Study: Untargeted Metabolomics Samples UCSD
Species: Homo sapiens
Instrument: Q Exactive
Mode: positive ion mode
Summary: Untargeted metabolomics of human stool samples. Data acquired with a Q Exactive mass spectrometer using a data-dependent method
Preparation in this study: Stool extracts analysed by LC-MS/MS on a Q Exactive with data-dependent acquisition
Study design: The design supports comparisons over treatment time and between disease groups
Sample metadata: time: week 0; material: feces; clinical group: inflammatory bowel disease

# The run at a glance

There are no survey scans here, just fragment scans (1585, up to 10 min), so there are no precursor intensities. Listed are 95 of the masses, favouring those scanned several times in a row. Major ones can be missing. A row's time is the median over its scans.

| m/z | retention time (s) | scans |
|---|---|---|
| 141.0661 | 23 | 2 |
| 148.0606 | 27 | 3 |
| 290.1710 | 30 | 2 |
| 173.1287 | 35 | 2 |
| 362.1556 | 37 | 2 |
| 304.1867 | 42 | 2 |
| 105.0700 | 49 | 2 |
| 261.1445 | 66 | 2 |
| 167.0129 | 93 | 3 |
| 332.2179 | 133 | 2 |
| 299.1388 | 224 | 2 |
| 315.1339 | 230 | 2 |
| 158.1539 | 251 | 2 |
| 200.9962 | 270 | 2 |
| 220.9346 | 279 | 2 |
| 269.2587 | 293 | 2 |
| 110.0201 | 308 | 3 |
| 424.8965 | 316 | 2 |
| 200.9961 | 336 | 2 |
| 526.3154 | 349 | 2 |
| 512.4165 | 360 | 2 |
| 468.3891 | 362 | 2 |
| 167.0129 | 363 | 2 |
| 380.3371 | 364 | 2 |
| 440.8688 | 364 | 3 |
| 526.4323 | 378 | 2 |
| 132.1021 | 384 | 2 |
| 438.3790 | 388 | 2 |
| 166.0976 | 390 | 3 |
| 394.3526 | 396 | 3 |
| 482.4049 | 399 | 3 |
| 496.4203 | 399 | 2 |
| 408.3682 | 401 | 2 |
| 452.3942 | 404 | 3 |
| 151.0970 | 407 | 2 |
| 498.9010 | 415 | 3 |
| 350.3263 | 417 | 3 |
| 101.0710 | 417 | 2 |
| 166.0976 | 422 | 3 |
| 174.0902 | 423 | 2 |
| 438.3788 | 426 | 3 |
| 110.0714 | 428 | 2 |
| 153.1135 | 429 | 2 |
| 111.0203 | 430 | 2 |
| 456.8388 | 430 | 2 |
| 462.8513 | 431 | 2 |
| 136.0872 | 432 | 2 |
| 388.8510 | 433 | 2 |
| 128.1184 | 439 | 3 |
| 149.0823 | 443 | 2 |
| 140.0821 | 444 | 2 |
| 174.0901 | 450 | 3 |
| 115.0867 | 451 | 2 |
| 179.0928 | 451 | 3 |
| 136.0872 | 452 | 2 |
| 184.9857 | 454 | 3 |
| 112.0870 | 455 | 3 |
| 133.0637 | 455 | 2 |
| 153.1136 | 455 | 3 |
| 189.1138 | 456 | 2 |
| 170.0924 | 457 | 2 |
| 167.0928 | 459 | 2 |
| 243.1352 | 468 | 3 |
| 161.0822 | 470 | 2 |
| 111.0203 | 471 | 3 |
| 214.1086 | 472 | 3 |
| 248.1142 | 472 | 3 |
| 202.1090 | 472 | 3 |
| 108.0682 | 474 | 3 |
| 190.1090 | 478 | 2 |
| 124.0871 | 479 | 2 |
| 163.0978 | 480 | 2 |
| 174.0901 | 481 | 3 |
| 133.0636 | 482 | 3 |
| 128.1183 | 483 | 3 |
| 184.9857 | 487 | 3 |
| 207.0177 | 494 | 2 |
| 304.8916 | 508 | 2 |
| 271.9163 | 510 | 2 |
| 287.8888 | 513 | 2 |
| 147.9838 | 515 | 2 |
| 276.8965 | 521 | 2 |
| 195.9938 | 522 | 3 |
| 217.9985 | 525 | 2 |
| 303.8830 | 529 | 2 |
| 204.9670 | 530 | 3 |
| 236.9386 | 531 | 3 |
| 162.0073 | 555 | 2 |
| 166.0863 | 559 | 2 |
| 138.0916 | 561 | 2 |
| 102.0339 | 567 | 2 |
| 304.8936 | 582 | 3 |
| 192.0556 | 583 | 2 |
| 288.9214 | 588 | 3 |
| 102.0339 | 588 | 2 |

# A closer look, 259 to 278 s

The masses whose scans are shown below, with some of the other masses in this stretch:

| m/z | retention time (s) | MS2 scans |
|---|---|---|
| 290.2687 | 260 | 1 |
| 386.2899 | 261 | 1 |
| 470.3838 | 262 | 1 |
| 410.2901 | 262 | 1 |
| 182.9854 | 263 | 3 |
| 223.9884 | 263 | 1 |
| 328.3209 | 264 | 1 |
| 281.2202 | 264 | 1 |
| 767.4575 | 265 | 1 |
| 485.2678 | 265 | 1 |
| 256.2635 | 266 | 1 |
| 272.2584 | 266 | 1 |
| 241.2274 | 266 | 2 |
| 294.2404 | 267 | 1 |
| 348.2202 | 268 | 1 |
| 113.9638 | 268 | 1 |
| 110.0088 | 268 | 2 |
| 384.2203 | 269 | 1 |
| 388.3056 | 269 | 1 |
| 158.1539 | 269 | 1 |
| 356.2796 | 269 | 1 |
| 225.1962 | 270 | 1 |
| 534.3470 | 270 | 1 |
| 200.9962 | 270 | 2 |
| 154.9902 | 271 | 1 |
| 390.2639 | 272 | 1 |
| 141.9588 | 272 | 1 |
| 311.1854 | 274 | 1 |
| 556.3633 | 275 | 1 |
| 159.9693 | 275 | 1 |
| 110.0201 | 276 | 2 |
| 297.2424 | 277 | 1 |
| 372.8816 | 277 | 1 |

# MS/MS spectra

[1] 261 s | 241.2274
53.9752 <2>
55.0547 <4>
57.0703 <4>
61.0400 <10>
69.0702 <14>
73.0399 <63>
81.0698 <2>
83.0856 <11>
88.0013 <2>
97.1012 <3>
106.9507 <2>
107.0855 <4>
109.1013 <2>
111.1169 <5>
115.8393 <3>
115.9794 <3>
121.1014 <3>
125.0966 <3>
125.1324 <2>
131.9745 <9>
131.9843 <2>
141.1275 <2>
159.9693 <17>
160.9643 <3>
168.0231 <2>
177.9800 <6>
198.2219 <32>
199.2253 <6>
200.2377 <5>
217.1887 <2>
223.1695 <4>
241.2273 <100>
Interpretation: Ion C14H29N2O+, likely [M+H]+ of C14H28N2O; structure open. Confidence 0.87.
Chance of each structure for C14H28N2O [M+H]+:
  5,5-dipentyl-1,3-diazinan-2-one, CCCCCC1(CCCCC)CNC(=O)NC1, p=8%
  4-undecylimidazolidin-2-one, CCCCCCCCCCCC1CNC(=O)N1, p=8%
  not listed, p=84%
Assigned peaks:
  241.2273 = C14H29N2O+ precursor
  198.2219 = C13H28N+ (HNCO lost)
  125.0966 = C8H13O+
  121.1014 = C9H13+
  111.1169 = C8H15+
  107.0855 = C8H11+
  97.1012 = C7H13+
  83.0856 = C6H11+
  73.0399 = C2H5N2O+
  69.0702 = C5H9+
  57.0703 = C4H9+
  55.0547 = C4H7+

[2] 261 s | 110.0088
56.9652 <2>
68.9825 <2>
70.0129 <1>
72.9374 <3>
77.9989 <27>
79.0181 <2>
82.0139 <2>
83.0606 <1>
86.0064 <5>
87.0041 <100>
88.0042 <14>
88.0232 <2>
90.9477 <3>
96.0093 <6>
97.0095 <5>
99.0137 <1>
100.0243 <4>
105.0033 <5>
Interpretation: Likely magnesium adduct ion: MgC3H4NO2+. Confidence 0.94.

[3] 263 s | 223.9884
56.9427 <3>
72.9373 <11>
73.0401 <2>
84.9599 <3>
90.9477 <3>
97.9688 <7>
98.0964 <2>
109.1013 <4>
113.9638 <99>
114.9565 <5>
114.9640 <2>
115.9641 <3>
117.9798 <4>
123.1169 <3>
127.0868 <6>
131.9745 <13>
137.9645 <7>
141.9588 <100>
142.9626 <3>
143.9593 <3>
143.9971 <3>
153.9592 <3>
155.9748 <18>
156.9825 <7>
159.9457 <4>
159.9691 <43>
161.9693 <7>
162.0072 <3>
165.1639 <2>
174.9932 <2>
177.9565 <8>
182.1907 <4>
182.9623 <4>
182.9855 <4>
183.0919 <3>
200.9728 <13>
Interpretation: Likely inorganic or metal-containing ion. Confidence 0.80.

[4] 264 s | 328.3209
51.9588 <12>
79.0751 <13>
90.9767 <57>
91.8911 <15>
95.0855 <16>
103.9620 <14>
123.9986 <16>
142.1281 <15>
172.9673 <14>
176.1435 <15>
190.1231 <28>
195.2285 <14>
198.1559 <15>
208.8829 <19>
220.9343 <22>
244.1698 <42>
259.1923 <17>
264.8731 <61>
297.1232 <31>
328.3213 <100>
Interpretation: Best ion formula, uncertain: C20H42NO2+.

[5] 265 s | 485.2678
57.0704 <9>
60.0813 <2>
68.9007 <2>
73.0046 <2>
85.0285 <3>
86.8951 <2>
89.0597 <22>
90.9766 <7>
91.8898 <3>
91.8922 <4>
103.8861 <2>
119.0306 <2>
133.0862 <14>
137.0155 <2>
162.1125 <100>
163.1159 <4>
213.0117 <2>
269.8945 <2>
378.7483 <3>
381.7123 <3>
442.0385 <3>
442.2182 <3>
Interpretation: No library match. Tentative formulas, best first: C24H41N2O6S+, score 0.13. Small ions: 162.1125 C7H16NO3+, 133.0862 C6H13O3+, 89.0597 C4H9O2+, 57.0704 C4H9+. Possible markers: 89.0597 (polyethylene glycol unit).

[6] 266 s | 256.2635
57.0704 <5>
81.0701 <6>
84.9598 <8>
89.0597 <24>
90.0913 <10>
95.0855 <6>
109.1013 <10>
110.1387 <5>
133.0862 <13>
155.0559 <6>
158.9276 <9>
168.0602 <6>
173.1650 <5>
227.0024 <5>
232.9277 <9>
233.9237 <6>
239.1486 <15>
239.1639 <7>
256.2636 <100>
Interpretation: Best ion formula, uncertain: C16H34NO+. The call may need more than this one scan.

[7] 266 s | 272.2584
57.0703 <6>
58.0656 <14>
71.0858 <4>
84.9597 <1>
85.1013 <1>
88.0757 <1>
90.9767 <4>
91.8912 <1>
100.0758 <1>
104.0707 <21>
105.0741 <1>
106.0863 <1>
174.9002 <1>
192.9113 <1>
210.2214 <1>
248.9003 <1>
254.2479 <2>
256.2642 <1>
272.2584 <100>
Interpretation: [M+H]+ of C16H33NO2; probably 2-(Dodecyldimethylammonio)acetate, CCCCCCCCCCCC[N+](C)(C)CC(=O)[O-] or a near isomer. Confidence 0.81. Likely class: Carboxylic acids and derivatives.
Assigned peaks:
  272.2584 = C16H34NO2+ precursor
  254.2479 = C16H32NO+ (H2O lost)
  104.0707 = C4H10NO2+
  85.1013 = C6H13+
  71.0858 = C5H11+
  58.0656 = C3H8N+
  57.0703 = C4H9+

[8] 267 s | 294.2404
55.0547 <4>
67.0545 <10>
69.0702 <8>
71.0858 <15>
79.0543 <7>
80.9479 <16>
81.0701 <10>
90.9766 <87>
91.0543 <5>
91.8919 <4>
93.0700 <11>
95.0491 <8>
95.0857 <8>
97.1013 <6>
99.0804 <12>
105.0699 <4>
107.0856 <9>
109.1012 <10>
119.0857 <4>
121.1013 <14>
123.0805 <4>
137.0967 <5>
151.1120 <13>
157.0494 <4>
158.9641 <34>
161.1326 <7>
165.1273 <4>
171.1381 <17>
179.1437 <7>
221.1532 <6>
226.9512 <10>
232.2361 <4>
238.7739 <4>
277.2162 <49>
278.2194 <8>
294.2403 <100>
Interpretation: Elutes with scan 7, and together they fit one molecule, C16H33NO2, as [M+H]+ there and [M+Na]+ here. The ion is then C16H33NNaO2+.

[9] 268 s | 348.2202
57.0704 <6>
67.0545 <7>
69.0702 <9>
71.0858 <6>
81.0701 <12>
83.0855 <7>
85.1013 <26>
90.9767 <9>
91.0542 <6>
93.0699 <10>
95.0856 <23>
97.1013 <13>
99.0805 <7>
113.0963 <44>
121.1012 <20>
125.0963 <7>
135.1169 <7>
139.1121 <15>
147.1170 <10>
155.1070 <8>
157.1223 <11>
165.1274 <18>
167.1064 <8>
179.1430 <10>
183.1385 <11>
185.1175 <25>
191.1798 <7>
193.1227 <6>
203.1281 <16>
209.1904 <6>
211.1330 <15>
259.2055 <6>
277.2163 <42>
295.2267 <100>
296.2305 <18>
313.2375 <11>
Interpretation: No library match. Formula: undetermined. Small ions: 157.1223 C9H17O2+, 155.1070 C9H15O2+, 147.1170 C11H15+, 139.1121 C9H15O+, 135.1169 C10H15+, 125.0963 C8H13O+, 121.1012 C9H13+, 113.0963 C7H13O+, 99.0805 C6H11O+, 97.1013 C7H13+, 95.0856 C7H11+, 93.0699 C7H9+, 91.0542 C7H7+, 85.1013 C6H13+, 83.0855 C6H11+, 81.0701 C6H9+, 71.0858 C5H11+, 69.0702 C5H9+, 67.0545 C5H7+, 57.0704 C4H9+.

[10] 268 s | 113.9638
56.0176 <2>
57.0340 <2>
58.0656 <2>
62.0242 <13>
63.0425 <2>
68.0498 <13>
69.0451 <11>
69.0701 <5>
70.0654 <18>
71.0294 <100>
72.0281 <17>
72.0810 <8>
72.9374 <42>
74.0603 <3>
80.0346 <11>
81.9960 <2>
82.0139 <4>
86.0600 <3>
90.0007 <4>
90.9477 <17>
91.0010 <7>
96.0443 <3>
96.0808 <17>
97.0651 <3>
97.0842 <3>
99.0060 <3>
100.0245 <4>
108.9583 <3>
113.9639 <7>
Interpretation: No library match. Formula: undetermined.

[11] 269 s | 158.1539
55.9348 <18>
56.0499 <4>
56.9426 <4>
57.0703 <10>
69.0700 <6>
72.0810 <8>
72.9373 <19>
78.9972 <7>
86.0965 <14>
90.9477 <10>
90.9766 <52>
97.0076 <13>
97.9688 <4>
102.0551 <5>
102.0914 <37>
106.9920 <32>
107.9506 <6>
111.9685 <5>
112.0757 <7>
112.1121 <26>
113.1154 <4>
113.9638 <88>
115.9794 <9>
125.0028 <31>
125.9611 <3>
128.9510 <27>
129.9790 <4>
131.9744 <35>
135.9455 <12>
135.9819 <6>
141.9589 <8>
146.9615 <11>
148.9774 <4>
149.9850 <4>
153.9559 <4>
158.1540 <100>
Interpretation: The ion is C9H20NO+. A better scan would help confirm this. Some main peaks are unassigned, so the spectrum may be mixed.

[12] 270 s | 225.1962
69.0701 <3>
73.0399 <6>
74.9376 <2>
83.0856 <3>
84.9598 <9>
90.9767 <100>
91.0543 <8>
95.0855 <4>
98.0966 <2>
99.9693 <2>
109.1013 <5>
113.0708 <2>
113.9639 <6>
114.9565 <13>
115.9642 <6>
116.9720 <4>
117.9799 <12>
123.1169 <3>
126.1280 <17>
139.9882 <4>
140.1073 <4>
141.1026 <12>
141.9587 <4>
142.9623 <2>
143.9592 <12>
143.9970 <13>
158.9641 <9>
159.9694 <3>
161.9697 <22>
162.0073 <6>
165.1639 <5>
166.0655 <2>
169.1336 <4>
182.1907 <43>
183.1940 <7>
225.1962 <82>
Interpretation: Best ion formula, uncertain: C13H25N2O+. The call may need more than this one scan. Some main peaks are unassigned, so the spectrum may be mixed.

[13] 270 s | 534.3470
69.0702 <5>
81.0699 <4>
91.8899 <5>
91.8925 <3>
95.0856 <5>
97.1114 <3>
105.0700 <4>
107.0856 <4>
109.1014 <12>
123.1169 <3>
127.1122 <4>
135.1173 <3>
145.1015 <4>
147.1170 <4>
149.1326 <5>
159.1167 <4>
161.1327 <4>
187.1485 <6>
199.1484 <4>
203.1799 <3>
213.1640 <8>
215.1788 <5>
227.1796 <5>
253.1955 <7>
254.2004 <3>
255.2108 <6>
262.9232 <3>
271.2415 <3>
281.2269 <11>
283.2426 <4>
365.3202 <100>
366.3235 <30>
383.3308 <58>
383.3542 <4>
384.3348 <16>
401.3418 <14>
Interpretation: The ion is C27H52NO7S+. A better scan would help confirm this.

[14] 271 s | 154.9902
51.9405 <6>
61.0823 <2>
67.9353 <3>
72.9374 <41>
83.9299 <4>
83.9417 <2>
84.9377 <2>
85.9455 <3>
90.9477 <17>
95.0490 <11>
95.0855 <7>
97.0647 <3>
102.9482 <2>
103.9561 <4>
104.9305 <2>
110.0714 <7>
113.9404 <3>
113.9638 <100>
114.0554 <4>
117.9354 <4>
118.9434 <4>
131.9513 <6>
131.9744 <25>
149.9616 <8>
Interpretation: Likely inorganic or metal-containing ion. Confidence 0.80.

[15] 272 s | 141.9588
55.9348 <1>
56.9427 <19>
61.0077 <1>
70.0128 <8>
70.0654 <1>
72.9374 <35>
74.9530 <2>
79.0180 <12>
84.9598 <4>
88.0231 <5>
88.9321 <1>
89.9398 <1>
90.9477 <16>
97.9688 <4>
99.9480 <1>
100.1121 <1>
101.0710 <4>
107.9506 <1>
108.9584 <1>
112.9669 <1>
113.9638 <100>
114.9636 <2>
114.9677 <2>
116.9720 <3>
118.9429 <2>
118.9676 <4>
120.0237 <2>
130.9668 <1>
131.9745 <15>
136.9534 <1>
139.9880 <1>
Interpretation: Likely inorganic or metal-containing ion. Confidence 0.80.

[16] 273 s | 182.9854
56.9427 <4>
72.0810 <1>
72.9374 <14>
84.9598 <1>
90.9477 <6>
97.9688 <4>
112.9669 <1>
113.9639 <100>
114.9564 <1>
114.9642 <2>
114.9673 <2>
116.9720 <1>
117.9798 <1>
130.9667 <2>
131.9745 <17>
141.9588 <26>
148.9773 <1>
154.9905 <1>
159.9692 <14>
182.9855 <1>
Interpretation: Likely inorganic or metal-containing ion. Confidence 0.80.

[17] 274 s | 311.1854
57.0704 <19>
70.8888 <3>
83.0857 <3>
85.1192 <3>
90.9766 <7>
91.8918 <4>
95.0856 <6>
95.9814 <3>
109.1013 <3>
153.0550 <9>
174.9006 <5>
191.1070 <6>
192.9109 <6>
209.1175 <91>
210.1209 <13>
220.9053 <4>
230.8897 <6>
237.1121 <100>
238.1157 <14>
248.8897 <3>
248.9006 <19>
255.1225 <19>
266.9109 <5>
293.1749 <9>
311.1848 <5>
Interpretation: Ion C17H27O5+, likely [M+H]+ of C17H26O5; structure open. Confidence 0.79.
Assigned peaks:
  311.1848 = C17H27O5+ precursor
  293.1749 = C17H25O4+ (H2O lost)
  255.1225 = C13H19O5+ (C4H8 lost)
  237.1121 = C13H17O4+ (C4H10O lost)
  209.1175 = C12H17O3+
  191.1070 = C12H15O2+
  153.0550 = C8H9O3+
  95.0856 = C7H11+
  57.0704 = C4H9+

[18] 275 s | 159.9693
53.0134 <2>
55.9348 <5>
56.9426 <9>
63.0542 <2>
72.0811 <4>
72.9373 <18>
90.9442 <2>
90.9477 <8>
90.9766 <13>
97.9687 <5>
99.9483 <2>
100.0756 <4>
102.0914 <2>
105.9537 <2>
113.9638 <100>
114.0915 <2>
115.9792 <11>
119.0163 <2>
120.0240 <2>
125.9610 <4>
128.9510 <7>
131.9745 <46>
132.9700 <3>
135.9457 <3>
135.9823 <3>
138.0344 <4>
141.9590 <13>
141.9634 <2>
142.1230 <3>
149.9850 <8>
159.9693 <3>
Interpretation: Likely inorganic or metal-containing ion. Confidence 0.80.

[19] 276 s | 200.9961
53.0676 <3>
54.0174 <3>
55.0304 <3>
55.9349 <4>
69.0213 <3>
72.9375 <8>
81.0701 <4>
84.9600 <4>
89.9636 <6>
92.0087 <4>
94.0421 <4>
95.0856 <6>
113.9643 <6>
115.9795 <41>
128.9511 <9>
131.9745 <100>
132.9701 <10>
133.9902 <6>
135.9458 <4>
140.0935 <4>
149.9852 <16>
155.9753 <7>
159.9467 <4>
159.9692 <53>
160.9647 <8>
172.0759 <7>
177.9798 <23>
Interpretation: Likely inorganic or metal-containing ion. Confidence 0.80.

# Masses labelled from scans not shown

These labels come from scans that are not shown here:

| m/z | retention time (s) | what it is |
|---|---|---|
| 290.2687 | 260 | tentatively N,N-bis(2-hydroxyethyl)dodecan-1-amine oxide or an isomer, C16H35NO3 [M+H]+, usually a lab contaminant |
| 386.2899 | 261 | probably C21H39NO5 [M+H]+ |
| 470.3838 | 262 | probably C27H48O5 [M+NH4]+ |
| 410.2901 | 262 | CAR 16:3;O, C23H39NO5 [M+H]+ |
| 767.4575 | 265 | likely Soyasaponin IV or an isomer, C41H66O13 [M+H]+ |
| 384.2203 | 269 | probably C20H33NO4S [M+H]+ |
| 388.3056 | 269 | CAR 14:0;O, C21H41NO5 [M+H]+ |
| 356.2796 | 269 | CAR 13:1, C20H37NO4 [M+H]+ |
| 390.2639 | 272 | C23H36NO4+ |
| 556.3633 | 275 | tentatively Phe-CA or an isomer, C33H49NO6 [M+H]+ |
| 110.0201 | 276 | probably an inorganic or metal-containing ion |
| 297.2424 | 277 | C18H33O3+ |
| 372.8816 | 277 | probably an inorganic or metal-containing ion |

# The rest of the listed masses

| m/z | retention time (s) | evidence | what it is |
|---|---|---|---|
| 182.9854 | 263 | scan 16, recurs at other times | probably an inorganic or metal-containing ion (perhaps background, or a peak's tail) |
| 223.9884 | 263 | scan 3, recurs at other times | probably an inorganic or metal-containing ion (perhaps background, or a peak's tail) |
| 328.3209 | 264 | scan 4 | tentatively C20H42NO2+ |
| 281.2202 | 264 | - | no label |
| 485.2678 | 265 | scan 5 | no label |
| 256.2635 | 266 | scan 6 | tentatively C16H34NO+ |
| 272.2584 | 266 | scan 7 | likely 2-(Dodecyldimethylammonio)acetate or an isomer, C16H33NO2 [M+H]+, usually a lab contaminant |
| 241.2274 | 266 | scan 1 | probably C14H28N2O [M+H]+ |
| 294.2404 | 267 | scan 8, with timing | probably [M+Na]+ of the molecule that gives 272.2584 (likely 2-(Dodecyldimethylammonio)acetate or an isomer), usually a lab contaminant |
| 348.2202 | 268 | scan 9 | no label |
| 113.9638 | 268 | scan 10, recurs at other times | no label (perhaps background, or a peak's tail) |
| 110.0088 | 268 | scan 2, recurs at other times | probably a magnesium adduct ion (perhaps background, or a peak's tail) |
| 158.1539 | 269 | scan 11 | probably C9H20NO+ (the spectrum may be mixed) |
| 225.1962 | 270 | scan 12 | tentatively C13H25N2O+ (the spectrum may be mixed) |
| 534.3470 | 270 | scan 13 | probably C27H52NO7S+ |
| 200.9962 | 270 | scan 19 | probably an inorganic or metal-containing ion |
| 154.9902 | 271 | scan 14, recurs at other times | probably an inorganic or metal-containing ion (perhaps background, or a peak's tail) |
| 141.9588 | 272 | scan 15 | probably an inorganic or metal-containing ion |
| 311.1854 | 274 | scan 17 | probably C17H26O5 [M+H]+ |
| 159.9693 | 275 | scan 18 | probably an inorganic or metal-containing ion |

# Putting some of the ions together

- At 266 s, 2 masses probably come from one molecule, likely 2-(Dodecyldimethylammonio)acetate or an isomer (C16H33NO2), usually a lab contaminant: 272.2584 [M+H]+ and 294.2404 [M+Na]+.